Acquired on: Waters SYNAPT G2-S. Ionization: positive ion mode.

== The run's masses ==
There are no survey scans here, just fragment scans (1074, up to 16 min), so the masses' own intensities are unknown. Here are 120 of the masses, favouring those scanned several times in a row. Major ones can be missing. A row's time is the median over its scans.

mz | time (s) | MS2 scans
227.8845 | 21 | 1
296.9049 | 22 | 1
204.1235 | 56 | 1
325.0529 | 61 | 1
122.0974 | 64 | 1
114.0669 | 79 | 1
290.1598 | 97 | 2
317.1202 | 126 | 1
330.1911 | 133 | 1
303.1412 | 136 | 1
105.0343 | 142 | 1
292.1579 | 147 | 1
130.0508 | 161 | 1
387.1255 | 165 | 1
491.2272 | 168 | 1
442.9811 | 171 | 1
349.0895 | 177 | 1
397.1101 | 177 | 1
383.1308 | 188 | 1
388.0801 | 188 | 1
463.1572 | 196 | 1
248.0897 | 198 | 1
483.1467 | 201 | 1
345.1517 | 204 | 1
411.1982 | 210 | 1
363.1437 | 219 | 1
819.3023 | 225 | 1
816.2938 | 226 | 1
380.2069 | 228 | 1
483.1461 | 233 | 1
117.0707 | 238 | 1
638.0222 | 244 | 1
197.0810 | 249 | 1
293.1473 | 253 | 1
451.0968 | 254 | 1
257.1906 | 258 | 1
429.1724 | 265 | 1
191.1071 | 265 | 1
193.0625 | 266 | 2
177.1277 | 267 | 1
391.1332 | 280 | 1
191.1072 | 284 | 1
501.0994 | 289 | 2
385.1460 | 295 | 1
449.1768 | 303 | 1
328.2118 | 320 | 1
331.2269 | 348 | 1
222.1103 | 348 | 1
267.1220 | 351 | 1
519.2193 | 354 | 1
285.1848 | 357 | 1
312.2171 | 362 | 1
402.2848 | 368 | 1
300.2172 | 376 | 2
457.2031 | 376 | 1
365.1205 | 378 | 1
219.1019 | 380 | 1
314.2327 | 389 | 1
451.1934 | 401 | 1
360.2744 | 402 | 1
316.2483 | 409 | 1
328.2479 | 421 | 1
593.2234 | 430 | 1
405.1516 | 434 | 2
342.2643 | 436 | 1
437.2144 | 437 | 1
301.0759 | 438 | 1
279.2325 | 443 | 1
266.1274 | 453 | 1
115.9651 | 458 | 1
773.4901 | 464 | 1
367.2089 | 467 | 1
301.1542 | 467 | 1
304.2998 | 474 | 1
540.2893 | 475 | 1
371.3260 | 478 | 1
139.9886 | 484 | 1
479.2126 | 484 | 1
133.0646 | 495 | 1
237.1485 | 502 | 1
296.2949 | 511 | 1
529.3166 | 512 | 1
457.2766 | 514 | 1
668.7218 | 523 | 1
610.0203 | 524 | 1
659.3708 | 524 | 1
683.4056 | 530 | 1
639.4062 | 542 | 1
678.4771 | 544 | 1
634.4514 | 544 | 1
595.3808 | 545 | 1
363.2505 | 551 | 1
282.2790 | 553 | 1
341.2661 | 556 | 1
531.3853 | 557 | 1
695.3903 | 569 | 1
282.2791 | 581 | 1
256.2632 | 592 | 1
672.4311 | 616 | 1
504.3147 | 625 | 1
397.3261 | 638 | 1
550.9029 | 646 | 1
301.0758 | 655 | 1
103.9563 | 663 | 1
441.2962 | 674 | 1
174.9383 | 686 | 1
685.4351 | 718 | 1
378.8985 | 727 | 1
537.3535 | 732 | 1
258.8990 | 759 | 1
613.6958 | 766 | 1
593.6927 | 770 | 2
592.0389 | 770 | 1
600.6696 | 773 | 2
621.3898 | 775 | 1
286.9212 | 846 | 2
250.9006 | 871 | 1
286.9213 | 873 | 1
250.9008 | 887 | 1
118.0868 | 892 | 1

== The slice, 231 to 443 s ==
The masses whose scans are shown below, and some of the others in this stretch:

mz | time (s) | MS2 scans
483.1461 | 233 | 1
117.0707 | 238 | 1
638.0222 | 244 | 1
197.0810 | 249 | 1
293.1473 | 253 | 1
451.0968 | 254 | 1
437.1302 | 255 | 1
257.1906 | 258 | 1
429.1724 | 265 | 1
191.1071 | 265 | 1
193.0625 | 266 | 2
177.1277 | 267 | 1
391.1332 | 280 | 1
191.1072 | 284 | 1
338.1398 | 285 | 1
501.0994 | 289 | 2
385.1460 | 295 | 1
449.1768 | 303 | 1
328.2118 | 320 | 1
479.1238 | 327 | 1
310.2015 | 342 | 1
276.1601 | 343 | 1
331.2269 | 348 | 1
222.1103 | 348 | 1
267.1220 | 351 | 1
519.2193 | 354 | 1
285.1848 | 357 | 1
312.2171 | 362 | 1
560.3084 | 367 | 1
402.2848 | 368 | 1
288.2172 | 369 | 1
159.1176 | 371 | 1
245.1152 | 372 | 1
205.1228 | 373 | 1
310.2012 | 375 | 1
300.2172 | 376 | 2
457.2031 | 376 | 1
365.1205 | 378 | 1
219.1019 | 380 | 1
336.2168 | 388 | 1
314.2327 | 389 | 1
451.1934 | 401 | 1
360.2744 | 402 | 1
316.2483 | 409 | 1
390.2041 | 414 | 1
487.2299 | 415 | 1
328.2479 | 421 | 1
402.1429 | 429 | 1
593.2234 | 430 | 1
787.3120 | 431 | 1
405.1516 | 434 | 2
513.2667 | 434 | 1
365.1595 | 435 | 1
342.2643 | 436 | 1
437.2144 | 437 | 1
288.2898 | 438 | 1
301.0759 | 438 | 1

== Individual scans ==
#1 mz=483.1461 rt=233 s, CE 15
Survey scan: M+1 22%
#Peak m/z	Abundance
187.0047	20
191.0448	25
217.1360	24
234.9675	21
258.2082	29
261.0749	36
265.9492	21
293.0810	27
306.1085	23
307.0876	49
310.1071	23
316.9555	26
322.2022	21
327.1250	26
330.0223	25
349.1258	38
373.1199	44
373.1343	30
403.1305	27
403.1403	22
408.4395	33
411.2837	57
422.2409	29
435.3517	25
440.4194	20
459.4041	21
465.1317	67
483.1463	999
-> Best ion formula, uncertain: C20H28NaO12+. This scan alone may not settle the call.

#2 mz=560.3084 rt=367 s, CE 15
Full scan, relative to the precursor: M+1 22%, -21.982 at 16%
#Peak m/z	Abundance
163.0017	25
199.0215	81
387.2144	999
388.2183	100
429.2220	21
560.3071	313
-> The ion is C27H46NO11+. This ion alone may not settle the call. Much of the strong signal is not assigned to this ion.

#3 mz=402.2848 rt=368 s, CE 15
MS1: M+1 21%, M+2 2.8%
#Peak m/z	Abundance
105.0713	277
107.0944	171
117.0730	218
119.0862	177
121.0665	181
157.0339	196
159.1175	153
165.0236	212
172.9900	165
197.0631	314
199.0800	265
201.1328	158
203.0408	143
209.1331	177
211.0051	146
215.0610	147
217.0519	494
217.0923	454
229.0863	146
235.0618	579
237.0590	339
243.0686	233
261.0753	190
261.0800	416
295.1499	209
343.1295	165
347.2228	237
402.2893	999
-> Fragments with one fitting formula: 159.1175 C12H15+, 119.0862 C9H11+.

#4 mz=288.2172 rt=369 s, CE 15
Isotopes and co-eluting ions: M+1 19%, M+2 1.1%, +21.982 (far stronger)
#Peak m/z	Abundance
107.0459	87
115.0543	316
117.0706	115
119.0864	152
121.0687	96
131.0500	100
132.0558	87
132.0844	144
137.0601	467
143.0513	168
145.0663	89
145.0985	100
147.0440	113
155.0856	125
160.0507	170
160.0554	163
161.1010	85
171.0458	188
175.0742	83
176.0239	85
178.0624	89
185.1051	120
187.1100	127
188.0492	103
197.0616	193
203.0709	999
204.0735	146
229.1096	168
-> Best ion formula, uncertain: C15H30NO4+. This scan alone may not settle the call. Much of the strong signal is not assigned to this ion.

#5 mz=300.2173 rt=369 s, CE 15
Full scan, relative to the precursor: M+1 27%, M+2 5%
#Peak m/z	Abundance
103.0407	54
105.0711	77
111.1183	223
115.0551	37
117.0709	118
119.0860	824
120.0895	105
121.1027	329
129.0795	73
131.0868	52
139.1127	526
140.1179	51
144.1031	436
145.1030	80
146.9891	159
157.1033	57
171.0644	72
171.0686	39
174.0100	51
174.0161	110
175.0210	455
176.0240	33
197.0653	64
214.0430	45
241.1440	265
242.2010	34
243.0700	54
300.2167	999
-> Ion C16H30NO4+, likely [M+H]+ of C16H29NO4; structure open. Class: Fatty Acyls.

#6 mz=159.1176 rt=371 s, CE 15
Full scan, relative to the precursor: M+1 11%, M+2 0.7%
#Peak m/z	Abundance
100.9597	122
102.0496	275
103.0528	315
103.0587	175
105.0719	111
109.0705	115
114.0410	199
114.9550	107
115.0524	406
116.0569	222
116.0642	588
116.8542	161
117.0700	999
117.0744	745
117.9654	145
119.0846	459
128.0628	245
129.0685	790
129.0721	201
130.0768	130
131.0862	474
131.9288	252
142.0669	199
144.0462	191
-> The ion is C12H15+. This scan alone may not settle the call. Much of the strong signal is not assigned to this ion.

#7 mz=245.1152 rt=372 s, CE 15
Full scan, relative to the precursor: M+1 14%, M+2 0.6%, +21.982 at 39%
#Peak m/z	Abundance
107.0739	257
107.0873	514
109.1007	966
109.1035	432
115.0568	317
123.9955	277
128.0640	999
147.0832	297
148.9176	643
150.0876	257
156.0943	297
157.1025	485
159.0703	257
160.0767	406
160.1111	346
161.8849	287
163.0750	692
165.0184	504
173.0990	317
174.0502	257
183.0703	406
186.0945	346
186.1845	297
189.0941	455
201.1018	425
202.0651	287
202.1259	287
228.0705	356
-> Best ion formula, uncertain: C13H18NaO3+. This ion alone may not settle the call. Much of the strong signal is not assigned to this ion.

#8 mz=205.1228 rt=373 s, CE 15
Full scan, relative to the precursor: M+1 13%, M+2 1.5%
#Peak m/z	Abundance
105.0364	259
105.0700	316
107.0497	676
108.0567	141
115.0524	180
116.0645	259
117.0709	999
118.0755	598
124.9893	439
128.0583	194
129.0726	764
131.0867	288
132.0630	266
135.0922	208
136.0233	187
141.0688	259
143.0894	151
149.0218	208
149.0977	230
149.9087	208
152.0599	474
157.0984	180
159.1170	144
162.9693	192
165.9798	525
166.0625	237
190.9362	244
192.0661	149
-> Best ion formula, uncertain: C13H17O2+. Much of the strong signal is not assigned to this ion.

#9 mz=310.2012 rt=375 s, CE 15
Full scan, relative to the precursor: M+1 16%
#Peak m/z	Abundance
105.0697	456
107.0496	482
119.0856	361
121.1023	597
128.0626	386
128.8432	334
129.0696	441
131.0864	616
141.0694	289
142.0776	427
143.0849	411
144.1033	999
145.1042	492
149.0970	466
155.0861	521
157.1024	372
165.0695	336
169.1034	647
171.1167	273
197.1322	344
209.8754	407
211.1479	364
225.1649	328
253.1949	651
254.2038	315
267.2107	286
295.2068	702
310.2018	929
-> Best ion formula, uncertain: C17H28NO4+.

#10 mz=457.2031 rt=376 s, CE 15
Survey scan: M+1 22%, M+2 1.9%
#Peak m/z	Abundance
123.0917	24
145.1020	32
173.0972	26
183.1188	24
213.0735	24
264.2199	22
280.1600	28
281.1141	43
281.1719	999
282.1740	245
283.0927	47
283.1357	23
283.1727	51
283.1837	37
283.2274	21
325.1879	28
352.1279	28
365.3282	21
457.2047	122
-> Likely metal adduct ion.

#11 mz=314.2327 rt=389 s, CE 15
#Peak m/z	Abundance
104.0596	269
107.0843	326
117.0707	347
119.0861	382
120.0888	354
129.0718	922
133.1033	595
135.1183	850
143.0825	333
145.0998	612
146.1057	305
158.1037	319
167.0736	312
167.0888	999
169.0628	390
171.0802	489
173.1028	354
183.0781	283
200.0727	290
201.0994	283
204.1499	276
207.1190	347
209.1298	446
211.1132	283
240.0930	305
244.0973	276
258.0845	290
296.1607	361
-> The ion is C17H32NO4+. This scan alone may not settle the call. Much of the strong signal is not assigned to this ion. The spectrum may be mixed.

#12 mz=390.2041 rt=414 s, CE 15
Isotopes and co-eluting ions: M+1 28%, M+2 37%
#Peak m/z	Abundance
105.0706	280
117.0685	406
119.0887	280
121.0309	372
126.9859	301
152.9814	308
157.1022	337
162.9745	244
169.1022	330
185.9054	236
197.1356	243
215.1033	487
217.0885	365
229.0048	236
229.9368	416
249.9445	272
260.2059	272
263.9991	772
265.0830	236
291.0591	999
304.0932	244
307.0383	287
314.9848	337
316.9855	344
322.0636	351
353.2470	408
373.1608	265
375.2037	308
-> Fragments with one fitting formula: 169.1022 C13H13+, 157.1022 C12H13+, 105.0706 C8H9+.

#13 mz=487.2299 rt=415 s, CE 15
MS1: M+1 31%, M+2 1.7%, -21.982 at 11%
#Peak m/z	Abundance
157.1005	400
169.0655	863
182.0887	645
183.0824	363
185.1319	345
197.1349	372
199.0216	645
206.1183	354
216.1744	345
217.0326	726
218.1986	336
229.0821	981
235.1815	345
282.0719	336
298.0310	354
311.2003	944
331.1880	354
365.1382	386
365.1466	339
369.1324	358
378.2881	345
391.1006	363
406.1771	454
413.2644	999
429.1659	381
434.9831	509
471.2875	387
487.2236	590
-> Formula candidates: C26H33F2N4OS+, score 0.20. Precursor loses C6H8O6 to 311.2003.

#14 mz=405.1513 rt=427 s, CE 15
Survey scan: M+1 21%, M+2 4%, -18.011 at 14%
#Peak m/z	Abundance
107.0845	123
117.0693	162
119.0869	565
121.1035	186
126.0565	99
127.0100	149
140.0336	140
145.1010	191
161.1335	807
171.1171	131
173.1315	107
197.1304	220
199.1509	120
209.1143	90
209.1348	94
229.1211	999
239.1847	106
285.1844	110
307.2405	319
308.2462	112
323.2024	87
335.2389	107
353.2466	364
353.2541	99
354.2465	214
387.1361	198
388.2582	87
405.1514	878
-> Ion C19H26NaO8+, likely [M+Na]+ of C19H26O8; structure open. Class: Organooxygen compounds. This scan alone may not settle the call.
Possible structures for C19H26O8 [M+Na]+ (probability): 0.43 CC(C)Cc1ccc(C(C)C(=O)OC2OC(C(=O)O)C(O)C(O)C2O)cc1; 0.57 none of these

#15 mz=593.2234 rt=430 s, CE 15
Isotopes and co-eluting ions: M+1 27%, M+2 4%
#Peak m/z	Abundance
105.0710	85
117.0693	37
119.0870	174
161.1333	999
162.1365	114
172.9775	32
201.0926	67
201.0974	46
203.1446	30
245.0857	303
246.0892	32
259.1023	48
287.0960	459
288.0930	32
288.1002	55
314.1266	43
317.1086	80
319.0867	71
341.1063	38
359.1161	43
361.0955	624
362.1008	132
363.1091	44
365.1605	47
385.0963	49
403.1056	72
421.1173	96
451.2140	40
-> Fragments with one fitting formula: 161.1333 C12H17+, 105.0710 C8H9+.

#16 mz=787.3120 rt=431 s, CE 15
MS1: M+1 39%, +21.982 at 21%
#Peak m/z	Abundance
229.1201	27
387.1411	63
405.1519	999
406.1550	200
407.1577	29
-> Comes out with scan 14, and together they fit one molecule, C19H26O8, as [M+Na]+ there and [2M+Na]+ here. That would make the ion C38H52NaO16+.

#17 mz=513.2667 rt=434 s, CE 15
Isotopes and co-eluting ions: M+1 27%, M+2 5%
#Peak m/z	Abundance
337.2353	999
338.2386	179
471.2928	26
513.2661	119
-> Ion C24H42NaO10+, likely [M+Na]+ of C24H42O10; structure open. Class: Fatty Acyls.
Possible structures for C24H42O10 [M+Na]+ (probability): 0.09 10-Hydroxy-octadec-12Z-enoate-9-glucuronide, CCCCCC=CCC(O)C(CCCCCCCC(=O)O)OC1OC(C(=O)O)C(O)C(O)C1O; 0.07 9-Hydroxy-10-O-glucuronoside-12Z-octadecenoate, CCCCCC=CCC(OC1OC(C(=O)O)C(O)C(O)C1O)C(O)CCCCCCCC(=O)O; 0.06 12-Hydroxy-13-O-glucuronoside-octadec-9Z-enoate, CCCCCC(O)C(CC=CCCCCCCCC(=O)O)OC1OC(C(=O)O)C(O)C(O)C1O; 0.06 12-O-Glucuronoside-13-hydroxyoctadec-9Z-enoate, CCCCCC(OC1OC(C(=O)O)C(O)C(O)C1O)C(O)CC=CCCCCCCCC(=O)O; 0.72 none of these

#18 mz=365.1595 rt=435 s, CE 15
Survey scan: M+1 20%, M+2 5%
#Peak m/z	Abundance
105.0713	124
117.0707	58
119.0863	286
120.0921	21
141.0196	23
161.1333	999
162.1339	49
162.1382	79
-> Fragment formulas: 161.1333 C12H17+, 119.0863 C9H11+, 117.0707 C9H9+, 105.0713 C8H9+. Ion C19H25O7+, likely [M+H]+ of C19H24O7; structure open.
Possible structures (probability): 0.25 CC(C)Cc1ccc(C(C)C(=O)OCC(O)C2OC(=O)C(O)=C2O)cc1 as [M+H]+; 0.18 CC(C)Cc1ccc(C(C)C(=O)OC2OC(C(=O)O)C(O)C(O)C2O)cc1 as [M+H-H2O]+; 0.07 CC(C)Cc1ccc(C(C)C(=O)OC2C(=O)C(=O)OC2C(O)CO)cc1 as [M+H]+; 0.50 none of these

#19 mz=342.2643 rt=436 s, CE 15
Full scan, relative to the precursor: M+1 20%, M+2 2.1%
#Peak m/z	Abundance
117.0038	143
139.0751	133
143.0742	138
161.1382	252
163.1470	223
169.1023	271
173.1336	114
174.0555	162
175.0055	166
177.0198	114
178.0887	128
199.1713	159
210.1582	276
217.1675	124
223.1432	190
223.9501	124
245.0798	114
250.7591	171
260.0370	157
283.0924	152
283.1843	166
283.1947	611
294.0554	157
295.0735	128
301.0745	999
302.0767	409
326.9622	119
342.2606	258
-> Best ion formula, uncertain: C19H36NO4+. This scan alone may not settle the call. Much of the strong signal is not assigned to this ion.

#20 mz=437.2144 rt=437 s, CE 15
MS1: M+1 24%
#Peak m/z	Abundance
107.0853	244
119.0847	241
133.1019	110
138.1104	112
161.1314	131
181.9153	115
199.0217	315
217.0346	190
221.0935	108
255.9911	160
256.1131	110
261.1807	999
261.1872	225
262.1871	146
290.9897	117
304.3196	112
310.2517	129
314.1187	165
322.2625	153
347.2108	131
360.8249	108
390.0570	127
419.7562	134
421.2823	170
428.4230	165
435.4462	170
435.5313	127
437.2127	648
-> Best ion formula, uncertain: C21H34NaO8+.

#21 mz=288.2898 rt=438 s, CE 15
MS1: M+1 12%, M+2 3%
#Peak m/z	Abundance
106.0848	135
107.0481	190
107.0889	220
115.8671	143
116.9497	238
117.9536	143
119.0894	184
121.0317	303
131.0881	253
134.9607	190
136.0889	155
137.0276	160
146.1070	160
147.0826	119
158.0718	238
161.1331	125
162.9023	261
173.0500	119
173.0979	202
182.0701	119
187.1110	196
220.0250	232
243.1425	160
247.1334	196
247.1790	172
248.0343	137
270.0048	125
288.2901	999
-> Best ion formula, uncertain: C17H38NO2+. This scan alone may not settle the call. Much of the strong signal is not assigned to this ion.

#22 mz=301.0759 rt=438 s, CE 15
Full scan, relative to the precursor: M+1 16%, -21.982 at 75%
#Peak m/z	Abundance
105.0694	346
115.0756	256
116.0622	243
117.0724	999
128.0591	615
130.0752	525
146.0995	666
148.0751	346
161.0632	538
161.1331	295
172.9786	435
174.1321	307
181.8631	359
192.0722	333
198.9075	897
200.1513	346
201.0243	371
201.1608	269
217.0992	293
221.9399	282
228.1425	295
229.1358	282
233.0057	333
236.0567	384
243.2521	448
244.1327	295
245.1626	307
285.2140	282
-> Best ion formula, uncertain: C18H15NaOP+. This ion alone may not settle the call. Much of the strong signal is not assigned to this ion.

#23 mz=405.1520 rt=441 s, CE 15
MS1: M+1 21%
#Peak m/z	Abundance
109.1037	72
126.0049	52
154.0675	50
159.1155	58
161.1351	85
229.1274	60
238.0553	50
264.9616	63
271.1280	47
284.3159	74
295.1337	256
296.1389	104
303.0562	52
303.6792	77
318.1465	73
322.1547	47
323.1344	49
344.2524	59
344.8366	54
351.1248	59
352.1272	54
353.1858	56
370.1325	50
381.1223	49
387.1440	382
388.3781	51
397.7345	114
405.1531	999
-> The ion is C19H26NaO8+. This scan alone may not settle the call.

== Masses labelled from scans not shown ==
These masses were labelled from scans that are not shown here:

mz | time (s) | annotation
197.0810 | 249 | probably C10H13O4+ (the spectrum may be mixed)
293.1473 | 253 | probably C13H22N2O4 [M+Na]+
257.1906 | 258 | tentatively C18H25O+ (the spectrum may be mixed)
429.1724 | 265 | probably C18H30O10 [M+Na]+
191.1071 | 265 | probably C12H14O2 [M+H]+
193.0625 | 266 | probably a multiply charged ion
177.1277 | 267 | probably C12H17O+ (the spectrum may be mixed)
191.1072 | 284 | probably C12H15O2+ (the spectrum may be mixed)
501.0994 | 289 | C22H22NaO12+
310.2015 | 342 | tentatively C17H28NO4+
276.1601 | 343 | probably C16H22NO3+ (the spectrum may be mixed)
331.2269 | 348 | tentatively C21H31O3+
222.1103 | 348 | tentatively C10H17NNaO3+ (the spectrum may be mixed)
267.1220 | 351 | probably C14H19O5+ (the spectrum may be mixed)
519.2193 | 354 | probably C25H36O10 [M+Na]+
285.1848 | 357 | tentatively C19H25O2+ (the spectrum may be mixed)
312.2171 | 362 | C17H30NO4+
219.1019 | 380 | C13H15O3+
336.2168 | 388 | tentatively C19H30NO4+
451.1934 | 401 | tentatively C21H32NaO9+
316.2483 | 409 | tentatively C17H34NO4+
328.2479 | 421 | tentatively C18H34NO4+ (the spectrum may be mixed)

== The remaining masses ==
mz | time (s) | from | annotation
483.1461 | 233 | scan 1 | tentatively C20H28NaO12+
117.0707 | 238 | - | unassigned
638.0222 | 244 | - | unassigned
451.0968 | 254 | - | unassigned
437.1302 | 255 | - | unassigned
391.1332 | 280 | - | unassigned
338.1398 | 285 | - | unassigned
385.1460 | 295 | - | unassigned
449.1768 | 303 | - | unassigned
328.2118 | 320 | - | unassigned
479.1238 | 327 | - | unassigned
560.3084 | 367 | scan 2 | probably C27H46NO11+ (the spectrum may be mixed)
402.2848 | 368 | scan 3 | unassigned
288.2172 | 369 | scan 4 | tentatively C15H30NO4+ (the spectrum may be mixed)
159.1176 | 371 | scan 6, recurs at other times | probably C12H15+ (the spectrum may be mixed) (perhaps background, or a peak's tail)
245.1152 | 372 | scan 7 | tentatively C13H18NaO3+ (the spectrum may be mixed)
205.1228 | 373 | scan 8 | tentatively C13H17O2+ (the spectrum may be mixed)
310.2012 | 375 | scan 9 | tentatively C17H28NO4+
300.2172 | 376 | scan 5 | probably C16H29NO4 [M+H]+
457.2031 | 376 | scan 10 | probably a metal adduct ion
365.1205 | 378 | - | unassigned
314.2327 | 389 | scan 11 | probably C17H32NO4+ (the spectrum may be mixed)
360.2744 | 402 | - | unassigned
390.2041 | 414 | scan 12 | unassigned
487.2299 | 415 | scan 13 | unassigned
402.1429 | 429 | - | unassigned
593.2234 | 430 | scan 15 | unassigned
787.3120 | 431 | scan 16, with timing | probably [2M+Na]+ of the molecule that gives 405.1516 (C19H26O8)
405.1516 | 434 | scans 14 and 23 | probably C19H26O8 [M+Na]+
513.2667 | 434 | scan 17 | probably C24H42O10 [M+Na]+
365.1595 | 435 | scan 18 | probably C19H24O7 [M+H]+
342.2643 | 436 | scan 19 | tentatively C19H36NO4+ (the spectrum may be mixed)
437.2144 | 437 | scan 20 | tentatively C21H34NaO8+
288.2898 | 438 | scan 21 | tentatively C17H38NO2+ (the spectrum may be mixed)
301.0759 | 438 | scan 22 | tentatively C18H15NaOP+ (the spectrum may be mixed)

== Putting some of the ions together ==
- At 434 s, 2 masses probably come from one molecule, C19H26O8: 405.1516 [M+Na]+ and 787.3120 [2M+Na]+.